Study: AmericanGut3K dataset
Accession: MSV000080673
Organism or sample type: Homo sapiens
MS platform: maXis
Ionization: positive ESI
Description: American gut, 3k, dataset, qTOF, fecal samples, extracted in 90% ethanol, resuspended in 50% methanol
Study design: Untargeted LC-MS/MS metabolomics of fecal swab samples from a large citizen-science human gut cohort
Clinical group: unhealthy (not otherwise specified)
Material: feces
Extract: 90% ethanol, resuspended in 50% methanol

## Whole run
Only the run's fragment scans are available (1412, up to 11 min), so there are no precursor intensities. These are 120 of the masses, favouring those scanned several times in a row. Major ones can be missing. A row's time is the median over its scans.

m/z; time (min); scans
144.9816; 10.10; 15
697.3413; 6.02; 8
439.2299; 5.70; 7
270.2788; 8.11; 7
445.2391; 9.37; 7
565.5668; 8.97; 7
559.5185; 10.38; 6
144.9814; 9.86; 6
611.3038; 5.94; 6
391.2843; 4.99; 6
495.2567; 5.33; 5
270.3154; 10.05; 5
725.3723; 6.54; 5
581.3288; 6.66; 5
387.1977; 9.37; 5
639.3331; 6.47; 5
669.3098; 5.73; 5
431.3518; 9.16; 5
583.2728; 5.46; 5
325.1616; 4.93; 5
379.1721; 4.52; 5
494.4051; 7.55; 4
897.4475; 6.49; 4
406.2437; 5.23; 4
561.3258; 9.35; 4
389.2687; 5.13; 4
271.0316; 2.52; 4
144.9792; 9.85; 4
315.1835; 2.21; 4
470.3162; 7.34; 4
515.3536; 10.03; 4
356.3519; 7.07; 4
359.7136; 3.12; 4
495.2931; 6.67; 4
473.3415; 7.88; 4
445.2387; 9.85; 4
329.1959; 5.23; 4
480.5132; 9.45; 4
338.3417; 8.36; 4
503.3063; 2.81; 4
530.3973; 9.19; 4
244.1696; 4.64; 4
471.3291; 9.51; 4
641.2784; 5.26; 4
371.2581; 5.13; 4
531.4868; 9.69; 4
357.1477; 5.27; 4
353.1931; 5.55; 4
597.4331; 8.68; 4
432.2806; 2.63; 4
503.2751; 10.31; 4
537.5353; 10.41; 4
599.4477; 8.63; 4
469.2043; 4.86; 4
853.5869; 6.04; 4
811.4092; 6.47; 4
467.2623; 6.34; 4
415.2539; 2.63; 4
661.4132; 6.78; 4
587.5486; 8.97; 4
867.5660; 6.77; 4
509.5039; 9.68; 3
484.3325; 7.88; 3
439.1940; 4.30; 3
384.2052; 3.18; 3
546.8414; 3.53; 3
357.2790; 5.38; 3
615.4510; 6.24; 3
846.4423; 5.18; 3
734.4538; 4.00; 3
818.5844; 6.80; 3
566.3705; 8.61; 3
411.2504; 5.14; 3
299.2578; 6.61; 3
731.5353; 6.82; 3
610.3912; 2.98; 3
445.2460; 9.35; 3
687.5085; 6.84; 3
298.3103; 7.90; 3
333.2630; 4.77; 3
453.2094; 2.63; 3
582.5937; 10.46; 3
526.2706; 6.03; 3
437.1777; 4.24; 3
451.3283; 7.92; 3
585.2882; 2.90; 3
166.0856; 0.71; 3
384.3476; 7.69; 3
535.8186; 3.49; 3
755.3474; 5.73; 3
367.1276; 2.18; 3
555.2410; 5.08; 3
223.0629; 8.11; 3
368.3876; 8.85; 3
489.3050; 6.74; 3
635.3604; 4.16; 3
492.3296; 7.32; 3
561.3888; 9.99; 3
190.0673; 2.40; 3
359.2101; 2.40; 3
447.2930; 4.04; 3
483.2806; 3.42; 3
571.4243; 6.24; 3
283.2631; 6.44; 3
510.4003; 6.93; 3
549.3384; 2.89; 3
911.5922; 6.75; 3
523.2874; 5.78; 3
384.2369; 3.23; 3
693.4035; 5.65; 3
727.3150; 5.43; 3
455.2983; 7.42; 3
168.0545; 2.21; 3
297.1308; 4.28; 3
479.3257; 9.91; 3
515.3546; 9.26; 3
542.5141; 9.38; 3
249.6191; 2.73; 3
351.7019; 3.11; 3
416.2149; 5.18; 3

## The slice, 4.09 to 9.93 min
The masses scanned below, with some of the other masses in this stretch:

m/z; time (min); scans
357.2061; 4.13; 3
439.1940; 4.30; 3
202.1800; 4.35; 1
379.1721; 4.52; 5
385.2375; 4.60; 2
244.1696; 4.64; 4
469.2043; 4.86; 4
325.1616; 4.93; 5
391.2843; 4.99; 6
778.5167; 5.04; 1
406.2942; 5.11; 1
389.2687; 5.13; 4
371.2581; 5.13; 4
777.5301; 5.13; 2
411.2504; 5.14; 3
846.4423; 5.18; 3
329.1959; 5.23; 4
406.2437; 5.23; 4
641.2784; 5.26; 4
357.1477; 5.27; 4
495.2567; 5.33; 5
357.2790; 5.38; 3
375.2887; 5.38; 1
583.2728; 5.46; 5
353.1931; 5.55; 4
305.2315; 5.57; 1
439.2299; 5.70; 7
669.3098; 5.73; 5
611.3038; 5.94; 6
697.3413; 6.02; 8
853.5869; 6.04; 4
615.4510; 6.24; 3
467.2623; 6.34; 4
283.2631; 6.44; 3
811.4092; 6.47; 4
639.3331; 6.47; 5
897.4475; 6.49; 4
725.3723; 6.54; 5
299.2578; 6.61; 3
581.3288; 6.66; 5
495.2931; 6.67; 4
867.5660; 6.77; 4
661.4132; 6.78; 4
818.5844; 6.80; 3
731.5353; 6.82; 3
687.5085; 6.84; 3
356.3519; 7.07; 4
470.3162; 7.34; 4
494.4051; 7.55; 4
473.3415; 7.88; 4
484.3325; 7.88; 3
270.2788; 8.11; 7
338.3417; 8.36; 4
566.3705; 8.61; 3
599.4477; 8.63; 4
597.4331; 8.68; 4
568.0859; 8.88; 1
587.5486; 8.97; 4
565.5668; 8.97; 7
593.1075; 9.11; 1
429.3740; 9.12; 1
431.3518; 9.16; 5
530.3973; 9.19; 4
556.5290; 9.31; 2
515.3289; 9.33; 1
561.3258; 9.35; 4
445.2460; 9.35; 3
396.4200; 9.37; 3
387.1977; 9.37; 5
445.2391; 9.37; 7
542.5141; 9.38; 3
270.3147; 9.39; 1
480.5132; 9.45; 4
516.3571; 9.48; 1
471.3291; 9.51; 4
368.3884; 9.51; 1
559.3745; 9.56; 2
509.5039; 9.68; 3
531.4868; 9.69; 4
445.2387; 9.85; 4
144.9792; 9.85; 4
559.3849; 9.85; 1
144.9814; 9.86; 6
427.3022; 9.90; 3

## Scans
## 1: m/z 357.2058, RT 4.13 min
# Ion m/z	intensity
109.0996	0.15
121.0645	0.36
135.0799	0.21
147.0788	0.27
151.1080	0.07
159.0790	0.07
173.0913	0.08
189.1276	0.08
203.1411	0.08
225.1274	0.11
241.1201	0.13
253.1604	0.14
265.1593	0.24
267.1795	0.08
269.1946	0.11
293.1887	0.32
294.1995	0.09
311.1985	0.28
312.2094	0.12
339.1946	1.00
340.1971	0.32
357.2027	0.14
Likely formula C22H28O4 ([M+H]+, ion C22H29O4+). Likely class: Steroids and steroid derivatives.
Chance of each structure for C22H28O4 [M+H]+:
- CC(C(=O)O)C1CCC2C3CCC4=CC(=O)C=CC4(C)C3C(=O)CC12C, p=8%
- CC1CC2C3CCC4=CC(=O)C=CC4(C)C3CCC2(C)C1C(=O)C(=O)O, p=5%
- CC(C(=O)O)C1CCC2C3CCC4=CC(=O)C=CC4(C)C3CC(=O)C12C (in silico), p=5%
- CC1CC2C3CCC4=CC(=O)C=CC4(C)C34OC4CC2(C)C1C(=O)CO, p=4%
- something else, p=78%

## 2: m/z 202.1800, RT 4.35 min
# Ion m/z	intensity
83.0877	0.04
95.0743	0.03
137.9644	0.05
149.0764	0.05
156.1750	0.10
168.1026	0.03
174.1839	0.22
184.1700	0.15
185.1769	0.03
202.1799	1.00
Likely formula C11H23NO2 ([M+H]+, ion C11H24NO2+).

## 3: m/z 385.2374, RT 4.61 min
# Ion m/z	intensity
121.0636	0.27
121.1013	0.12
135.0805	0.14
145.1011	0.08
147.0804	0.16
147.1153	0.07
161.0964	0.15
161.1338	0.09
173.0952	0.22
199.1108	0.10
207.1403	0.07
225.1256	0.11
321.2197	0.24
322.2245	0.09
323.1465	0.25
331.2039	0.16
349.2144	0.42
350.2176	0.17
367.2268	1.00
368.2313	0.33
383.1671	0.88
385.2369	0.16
Likely formula C24H32O4 ([M+H]+, ion C24H33O4+).
Chance of each structure for C24H32O4 [M+H]+:
- CC(CCC(=O)O)C1CCC2C3CCC4=CC(=O)C=CC4(C)C3CC(=O)C12C, p=29%
- CC12C=CC(=O)C=C1CCC1C2CCC2(C)C1C1CCC1C2(O)CCC(=O)O, p=7%
- something else, p=64%

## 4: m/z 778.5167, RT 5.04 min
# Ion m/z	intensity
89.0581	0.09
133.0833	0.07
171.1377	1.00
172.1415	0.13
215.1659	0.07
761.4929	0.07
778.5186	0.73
The ion is C36H76NO16+. This ion alone may not settle the call.

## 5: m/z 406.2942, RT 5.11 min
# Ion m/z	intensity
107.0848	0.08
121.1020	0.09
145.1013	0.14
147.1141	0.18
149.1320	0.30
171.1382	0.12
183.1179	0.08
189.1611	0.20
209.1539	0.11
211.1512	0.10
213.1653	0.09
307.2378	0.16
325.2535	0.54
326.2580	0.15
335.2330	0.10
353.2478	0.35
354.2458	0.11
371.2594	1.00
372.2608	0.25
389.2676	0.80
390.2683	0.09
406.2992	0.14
Likely formula C24H36O4 ([M+NH4]+, ion C24H40NO4+). Likely class: Steroids and steroid derivatives.
Chance of each structure for C24H36O4 [M+NH4]+:
- 3,12-Diketocholanic acid, CC(CCC(=O)O)C1CCC2C3CCC4CC(=O)CCC4(C)C3CC(=O)C12C, p=40%
- 3,7-Diketocholanic acid, CC(CCC(=O)O)C1CCC2C3C(=O)CC4CC(=O)CCC4(C)C3CCC12C, p=3%
- something else, p=57%

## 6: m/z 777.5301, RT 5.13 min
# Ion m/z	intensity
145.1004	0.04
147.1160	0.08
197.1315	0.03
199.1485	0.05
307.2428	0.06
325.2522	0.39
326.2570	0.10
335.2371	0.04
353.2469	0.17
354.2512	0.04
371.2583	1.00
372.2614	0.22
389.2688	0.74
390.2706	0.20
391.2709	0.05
Comes out with scan 5, and together they fit one molecule, C24H36O4, as [M+NH4]+ there and [2M+H]+ here. The ion is then C48H73O8+.

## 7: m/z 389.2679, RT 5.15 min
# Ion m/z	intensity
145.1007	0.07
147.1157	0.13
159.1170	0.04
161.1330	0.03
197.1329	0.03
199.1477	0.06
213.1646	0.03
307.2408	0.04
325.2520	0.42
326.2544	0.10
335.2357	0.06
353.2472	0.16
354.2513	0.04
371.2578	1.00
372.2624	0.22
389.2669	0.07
Comes out with scan 5, and the two masses fit one molecule, C24H36O4, as [M+NH4]+ there and [M+H]+ here. The ion is then C24H37O4+.

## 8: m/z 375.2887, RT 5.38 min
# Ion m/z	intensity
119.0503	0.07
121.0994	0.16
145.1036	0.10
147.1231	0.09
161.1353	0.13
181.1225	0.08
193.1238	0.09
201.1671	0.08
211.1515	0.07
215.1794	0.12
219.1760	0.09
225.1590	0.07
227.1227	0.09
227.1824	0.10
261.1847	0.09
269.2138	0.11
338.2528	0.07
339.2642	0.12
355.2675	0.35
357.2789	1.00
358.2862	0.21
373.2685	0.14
The ion is C24H39O3+. Likely class: Steroids and steroid derivatives.

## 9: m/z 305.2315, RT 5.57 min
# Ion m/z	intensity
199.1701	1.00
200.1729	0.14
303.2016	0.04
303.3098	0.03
Likely formula C16H32O5 ([M+H]+, ion C16H33O5+). Likely class: Fatty Acyls.
Chance of each structure for C16H32O5 [M+H]+:
- 2-[2-(2-hydroxyethoxy)ethoxy]ethyl decanoate, CCCCCCCCCC(=O)OCCOCCOCCO, p=51%
- something else, p=49%

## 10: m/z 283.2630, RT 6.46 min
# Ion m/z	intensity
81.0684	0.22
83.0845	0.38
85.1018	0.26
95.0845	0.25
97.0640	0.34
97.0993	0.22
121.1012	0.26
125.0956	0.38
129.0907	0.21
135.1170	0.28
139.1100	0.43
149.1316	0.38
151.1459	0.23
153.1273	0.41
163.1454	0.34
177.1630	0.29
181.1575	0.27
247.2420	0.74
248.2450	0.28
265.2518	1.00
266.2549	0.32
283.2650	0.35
The ion is C18H35O2+.

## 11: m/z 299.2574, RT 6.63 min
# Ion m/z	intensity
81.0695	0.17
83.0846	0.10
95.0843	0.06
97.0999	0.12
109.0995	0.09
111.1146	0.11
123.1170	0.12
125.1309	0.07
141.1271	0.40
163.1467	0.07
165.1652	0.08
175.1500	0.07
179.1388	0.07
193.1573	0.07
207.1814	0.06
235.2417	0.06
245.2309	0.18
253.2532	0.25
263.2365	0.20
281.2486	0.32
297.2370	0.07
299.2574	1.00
The ion is C18H35O3+.

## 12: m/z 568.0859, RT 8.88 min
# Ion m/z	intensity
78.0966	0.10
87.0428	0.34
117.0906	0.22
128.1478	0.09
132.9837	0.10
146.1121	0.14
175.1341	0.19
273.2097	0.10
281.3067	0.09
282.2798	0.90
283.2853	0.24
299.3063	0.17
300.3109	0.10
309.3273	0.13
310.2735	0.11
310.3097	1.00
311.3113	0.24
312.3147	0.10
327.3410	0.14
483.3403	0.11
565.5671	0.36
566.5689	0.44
Low-mass fragments fit 87.0428 C4H7O2+.

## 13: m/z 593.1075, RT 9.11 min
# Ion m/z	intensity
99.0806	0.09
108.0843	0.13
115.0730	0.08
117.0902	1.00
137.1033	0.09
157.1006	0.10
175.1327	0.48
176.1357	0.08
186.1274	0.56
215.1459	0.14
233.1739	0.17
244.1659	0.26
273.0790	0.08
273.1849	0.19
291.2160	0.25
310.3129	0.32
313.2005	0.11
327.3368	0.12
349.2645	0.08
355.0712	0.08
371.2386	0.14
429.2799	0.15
Low-mass fragments fit 157.1006 C12H13+, 99.0806 C6H11O+.

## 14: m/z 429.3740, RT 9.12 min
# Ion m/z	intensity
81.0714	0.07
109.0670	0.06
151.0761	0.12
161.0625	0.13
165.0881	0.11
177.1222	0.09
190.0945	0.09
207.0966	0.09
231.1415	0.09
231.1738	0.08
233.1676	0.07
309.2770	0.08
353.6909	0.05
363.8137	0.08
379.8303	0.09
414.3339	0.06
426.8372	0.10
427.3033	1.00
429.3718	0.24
The ion is C29H49O2+. This scan alone may not settle the call. Much of the strong signal is not assigned to this ion.

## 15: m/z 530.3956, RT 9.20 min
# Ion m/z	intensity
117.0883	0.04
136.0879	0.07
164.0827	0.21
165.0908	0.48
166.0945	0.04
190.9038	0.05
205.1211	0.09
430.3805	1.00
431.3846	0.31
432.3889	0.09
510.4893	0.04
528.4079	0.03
Best ion formula, uncertain: C34H53NNaO2+. This ion alone may not settle the call.

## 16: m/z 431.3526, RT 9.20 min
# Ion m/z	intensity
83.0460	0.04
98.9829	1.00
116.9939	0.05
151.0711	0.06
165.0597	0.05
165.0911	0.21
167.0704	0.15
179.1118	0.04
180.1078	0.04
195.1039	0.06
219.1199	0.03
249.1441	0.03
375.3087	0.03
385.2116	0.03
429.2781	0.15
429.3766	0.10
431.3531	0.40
The ion is C28H47O3+. This scan alone may not settle the call. Much of the strong signal is not assigned to this ion.

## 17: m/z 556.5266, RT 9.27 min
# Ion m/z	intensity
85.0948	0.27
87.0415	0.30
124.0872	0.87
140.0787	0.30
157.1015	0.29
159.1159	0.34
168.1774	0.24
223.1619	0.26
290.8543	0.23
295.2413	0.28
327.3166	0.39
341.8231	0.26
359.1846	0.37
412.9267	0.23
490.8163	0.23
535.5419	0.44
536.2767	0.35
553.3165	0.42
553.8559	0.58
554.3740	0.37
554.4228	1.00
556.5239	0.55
Low-mass fragments fit 159.1159 C12H15+, 157.1015 C12H13+.

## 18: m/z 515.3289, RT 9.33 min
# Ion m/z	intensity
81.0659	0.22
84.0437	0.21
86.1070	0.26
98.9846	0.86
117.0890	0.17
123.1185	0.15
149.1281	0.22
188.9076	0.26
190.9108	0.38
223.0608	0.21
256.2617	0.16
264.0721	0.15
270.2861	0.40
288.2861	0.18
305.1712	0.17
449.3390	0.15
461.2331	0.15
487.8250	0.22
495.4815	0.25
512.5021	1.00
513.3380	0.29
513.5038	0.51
Low-mass fragments fit 149.1281 C6H17N2O2+, 84.0437 C4H6NO+. Commonly read as 84.0437 (glutamate or glutamine fragment), though other structures fit.

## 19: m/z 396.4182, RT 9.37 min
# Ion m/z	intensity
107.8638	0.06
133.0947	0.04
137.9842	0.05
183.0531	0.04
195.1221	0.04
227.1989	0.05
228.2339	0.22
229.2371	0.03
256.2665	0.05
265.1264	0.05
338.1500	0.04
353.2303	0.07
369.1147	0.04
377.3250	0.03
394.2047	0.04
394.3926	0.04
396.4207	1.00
Best ion formula, uncertain: C26H54NO+.

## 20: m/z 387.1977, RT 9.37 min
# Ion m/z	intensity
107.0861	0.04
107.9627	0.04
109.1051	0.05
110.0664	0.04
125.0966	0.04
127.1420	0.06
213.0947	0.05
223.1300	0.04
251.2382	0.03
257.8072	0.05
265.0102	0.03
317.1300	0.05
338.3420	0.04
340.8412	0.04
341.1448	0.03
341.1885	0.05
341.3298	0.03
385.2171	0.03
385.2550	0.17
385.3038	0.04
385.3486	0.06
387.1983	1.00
Low-mass fragments fit 125.0966 C8H13O+, 107.0861 C8H11+.

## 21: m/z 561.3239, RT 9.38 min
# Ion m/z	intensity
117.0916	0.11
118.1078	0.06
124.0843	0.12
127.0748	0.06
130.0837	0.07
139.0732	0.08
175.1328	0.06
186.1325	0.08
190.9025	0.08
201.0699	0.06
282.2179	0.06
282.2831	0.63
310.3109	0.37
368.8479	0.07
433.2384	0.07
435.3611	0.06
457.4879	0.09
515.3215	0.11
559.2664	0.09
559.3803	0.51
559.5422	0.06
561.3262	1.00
Low-mass fragments fit 117.0916 C6H13O2+.

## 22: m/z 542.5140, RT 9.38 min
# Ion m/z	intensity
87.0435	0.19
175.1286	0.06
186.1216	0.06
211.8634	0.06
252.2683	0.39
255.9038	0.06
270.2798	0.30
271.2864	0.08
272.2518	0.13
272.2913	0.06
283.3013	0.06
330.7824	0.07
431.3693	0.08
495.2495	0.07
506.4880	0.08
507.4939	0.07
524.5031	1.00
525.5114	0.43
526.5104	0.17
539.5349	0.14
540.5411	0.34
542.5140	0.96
Precursor loses H2O to 524.5031. Probably Cer 33:0;O3, C33H67NO4, as [M+H]+.

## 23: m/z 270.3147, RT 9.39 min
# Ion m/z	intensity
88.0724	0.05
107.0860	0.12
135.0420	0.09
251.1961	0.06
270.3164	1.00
Best ion formula, uncertain: C18H40N+.

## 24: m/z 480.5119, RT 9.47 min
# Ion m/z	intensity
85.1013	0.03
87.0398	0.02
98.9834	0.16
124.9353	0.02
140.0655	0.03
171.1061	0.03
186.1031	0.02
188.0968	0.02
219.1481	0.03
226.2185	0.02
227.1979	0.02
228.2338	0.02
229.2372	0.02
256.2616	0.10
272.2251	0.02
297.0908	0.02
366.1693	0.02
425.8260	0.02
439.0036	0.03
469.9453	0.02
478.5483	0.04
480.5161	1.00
Best ion formula, uncertain: C32H66NO+. This scan alone may not settle the call.

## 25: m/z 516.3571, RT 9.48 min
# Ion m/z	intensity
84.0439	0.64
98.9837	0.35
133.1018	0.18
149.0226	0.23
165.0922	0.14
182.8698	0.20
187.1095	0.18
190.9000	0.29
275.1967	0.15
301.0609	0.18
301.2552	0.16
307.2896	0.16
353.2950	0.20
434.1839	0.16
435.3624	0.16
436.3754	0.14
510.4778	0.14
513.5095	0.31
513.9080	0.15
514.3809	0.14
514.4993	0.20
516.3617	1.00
Low-mass fragments fit 133.1018 C10H13+, 84.0439 C4H6NO+. Commonly read as 84.0439 (glutamate or glutamine fragment), though other structures fit.

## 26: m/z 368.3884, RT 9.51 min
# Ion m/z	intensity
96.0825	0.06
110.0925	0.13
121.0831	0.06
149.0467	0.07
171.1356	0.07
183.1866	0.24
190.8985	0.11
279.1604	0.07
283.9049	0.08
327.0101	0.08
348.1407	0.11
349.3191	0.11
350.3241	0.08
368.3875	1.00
Best ion formula, uncertain: C24H50NO+. This scan alone may not settle the call.

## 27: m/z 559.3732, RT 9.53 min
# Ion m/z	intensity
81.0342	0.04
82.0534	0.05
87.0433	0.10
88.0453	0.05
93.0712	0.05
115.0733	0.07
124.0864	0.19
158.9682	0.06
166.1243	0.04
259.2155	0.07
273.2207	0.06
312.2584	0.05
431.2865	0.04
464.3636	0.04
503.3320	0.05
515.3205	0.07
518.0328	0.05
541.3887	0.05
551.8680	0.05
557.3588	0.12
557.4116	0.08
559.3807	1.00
Low-mass fragments fit 87.0433 C4H7O2+, 81.0342 C5H5O+.

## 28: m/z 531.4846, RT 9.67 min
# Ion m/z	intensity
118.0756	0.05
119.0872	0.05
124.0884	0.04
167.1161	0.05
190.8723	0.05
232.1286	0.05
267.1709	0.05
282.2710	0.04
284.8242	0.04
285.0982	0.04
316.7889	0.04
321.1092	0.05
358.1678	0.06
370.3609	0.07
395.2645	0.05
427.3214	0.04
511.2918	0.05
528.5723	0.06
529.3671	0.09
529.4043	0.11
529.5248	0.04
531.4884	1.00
The ion is C32H64N2NaO2+. This ion alone may not settle the call.

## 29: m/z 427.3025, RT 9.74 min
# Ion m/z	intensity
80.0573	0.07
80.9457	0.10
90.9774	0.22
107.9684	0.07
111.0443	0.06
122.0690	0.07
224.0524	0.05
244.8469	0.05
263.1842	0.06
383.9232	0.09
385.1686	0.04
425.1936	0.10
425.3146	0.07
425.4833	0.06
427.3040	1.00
Best ion formula, uncertain: C22H44NaO6+. This scan alone may not settle the call.

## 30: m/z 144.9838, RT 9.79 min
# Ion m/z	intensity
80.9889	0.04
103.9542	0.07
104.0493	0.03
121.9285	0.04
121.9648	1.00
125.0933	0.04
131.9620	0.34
Best ion formula, uncertain: C5H2N2NaS+. This scan alone may not settle the call. Much of the strong signal is not assigned to this ion.

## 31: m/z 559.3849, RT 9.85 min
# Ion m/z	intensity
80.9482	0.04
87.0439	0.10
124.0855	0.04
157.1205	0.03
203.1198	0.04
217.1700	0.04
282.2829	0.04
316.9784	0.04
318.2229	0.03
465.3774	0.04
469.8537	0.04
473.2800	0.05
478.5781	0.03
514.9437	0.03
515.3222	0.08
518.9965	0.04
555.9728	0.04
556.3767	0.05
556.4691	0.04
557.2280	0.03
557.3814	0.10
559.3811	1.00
Low-mass fragments fit 87.0439 C4H7O2+.

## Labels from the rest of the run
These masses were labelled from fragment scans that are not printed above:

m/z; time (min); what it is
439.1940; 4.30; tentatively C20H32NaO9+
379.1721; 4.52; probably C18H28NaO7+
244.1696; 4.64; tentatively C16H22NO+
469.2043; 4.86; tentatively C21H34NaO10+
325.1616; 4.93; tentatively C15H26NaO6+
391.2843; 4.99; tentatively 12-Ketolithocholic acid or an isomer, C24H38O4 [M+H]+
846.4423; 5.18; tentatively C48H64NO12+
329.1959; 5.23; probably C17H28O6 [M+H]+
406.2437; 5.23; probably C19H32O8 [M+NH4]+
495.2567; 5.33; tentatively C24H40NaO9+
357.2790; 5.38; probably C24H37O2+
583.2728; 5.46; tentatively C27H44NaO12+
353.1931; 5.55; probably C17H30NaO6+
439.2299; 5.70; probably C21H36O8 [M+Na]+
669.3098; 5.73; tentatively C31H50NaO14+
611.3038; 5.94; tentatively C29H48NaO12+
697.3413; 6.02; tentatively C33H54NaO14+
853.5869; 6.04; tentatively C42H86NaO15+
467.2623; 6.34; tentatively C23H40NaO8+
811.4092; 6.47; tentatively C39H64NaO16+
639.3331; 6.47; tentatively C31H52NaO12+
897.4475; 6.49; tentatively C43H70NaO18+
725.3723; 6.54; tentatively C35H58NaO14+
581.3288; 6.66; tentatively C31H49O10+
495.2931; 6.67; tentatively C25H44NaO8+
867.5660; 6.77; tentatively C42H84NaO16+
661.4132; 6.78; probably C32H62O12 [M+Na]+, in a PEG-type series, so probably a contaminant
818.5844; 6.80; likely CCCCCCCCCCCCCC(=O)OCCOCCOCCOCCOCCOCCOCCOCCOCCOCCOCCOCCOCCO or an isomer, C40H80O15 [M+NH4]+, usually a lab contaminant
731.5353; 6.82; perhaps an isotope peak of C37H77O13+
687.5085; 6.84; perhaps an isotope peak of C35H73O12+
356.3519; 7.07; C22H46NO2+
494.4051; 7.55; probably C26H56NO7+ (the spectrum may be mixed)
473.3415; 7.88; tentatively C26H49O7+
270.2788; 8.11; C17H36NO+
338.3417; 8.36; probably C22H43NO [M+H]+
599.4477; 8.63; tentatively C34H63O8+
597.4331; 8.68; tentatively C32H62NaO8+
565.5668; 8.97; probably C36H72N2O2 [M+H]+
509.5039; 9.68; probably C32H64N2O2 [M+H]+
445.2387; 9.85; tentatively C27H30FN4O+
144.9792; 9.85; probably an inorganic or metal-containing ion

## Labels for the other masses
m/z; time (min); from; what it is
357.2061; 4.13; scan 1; probably C22H28O4 [M+H]+
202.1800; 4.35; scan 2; probably C11H23NO2 [M+H]+
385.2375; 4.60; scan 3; probably C24H32O4 [M+H]+
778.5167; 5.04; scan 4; probably C36H76NO16+
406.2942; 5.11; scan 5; probably C24H36O4 [M+NH4]+
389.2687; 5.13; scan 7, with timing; probably [M+H]+ of the molecule that gives 406.2942 (C24H36O4)
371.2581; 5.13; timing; probably [M+H-H2O]+ of the molecule that gives 406.2942 (C24H36O4)
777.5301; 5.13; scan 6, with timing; probably [2M+H]+ of the molecule that gives 406.2942 (C24H36O4)
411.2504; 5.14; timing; probably [M+Na]+ of the molecule that gives 406.2942 (C24H36O4)
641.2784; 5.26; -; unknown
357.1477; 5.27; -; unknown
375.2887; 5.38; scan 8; C24H39O3+
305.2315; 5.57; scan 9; probably C16H32O5 [M+H]+
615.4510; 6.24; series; probably a PEG-type polymer or detergent, one of a series with steps of C2H4O
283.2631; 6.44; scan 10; C18H35O2+
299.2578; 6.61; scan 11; C18H35O3+
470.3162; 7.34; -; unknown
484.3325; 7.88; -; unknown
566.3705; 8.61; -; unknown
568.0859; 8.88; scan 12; unknown
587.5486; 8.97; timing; probably [M+Na]+ of the molecule that gives 565.5668 (C36H72N2O2)
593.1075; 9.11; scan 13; unknown
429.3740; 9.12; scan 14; probably C29H49O2+ (the spectrum may be mixed)
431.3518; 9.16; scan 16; probably C28H47O3+ (the spectrum may be mixed)
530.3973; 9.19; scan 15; tentatively C34H53NNaO2+
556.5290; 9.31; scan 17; unknown
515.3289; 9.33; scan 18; unknown
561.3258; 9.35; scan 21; unknown
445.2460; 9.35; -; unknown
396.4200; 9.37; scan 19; tentatively C26H54NO+
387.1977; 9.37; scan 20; unknown
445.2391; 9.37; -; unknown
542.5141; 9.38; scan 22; likely Cer 33:0;O3, C33H67NO4 [M+H]+
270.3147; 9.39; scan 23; tentatively C18H40N+
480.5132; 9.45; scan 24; tentatively C32H66NO+
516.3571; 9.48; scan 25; unknown
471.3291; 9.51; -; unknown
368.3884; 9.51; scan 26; tentatively C24H50NO+
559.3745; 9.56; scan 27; unknown
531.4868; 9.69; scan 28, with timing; probably [M+Na]+ of the molecule that gives 509.5039 (C32H64N2O2)
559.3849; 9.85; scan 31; unknown
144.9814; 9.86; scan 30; tentatively C5H2N2NaS+ (the spectrum may be mixed)
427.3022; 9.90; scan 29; tentatively C22H44NaO6+

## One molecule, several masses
- At 5.11 min, 5 masses probably come from one molecule, C24H36O4: 406.2942 [M+NH4]+, 389.2687 [M+H]+, 411.2504 [M+Na]+, 371.2581 [M+H-H2O]+ and 777.5301 [2M+H]+.
- At 8.97 min, 2 masses probably come from one molecule, C36H72N2O2: 565.5668 [M+H]+ and 587.5486 [M+Na]+.
- At 9.68 min, 2 masses probably come from one molecule, C32H64N2O2: 509.5039 [M+H]+ and 531.4868 [M+Na]+.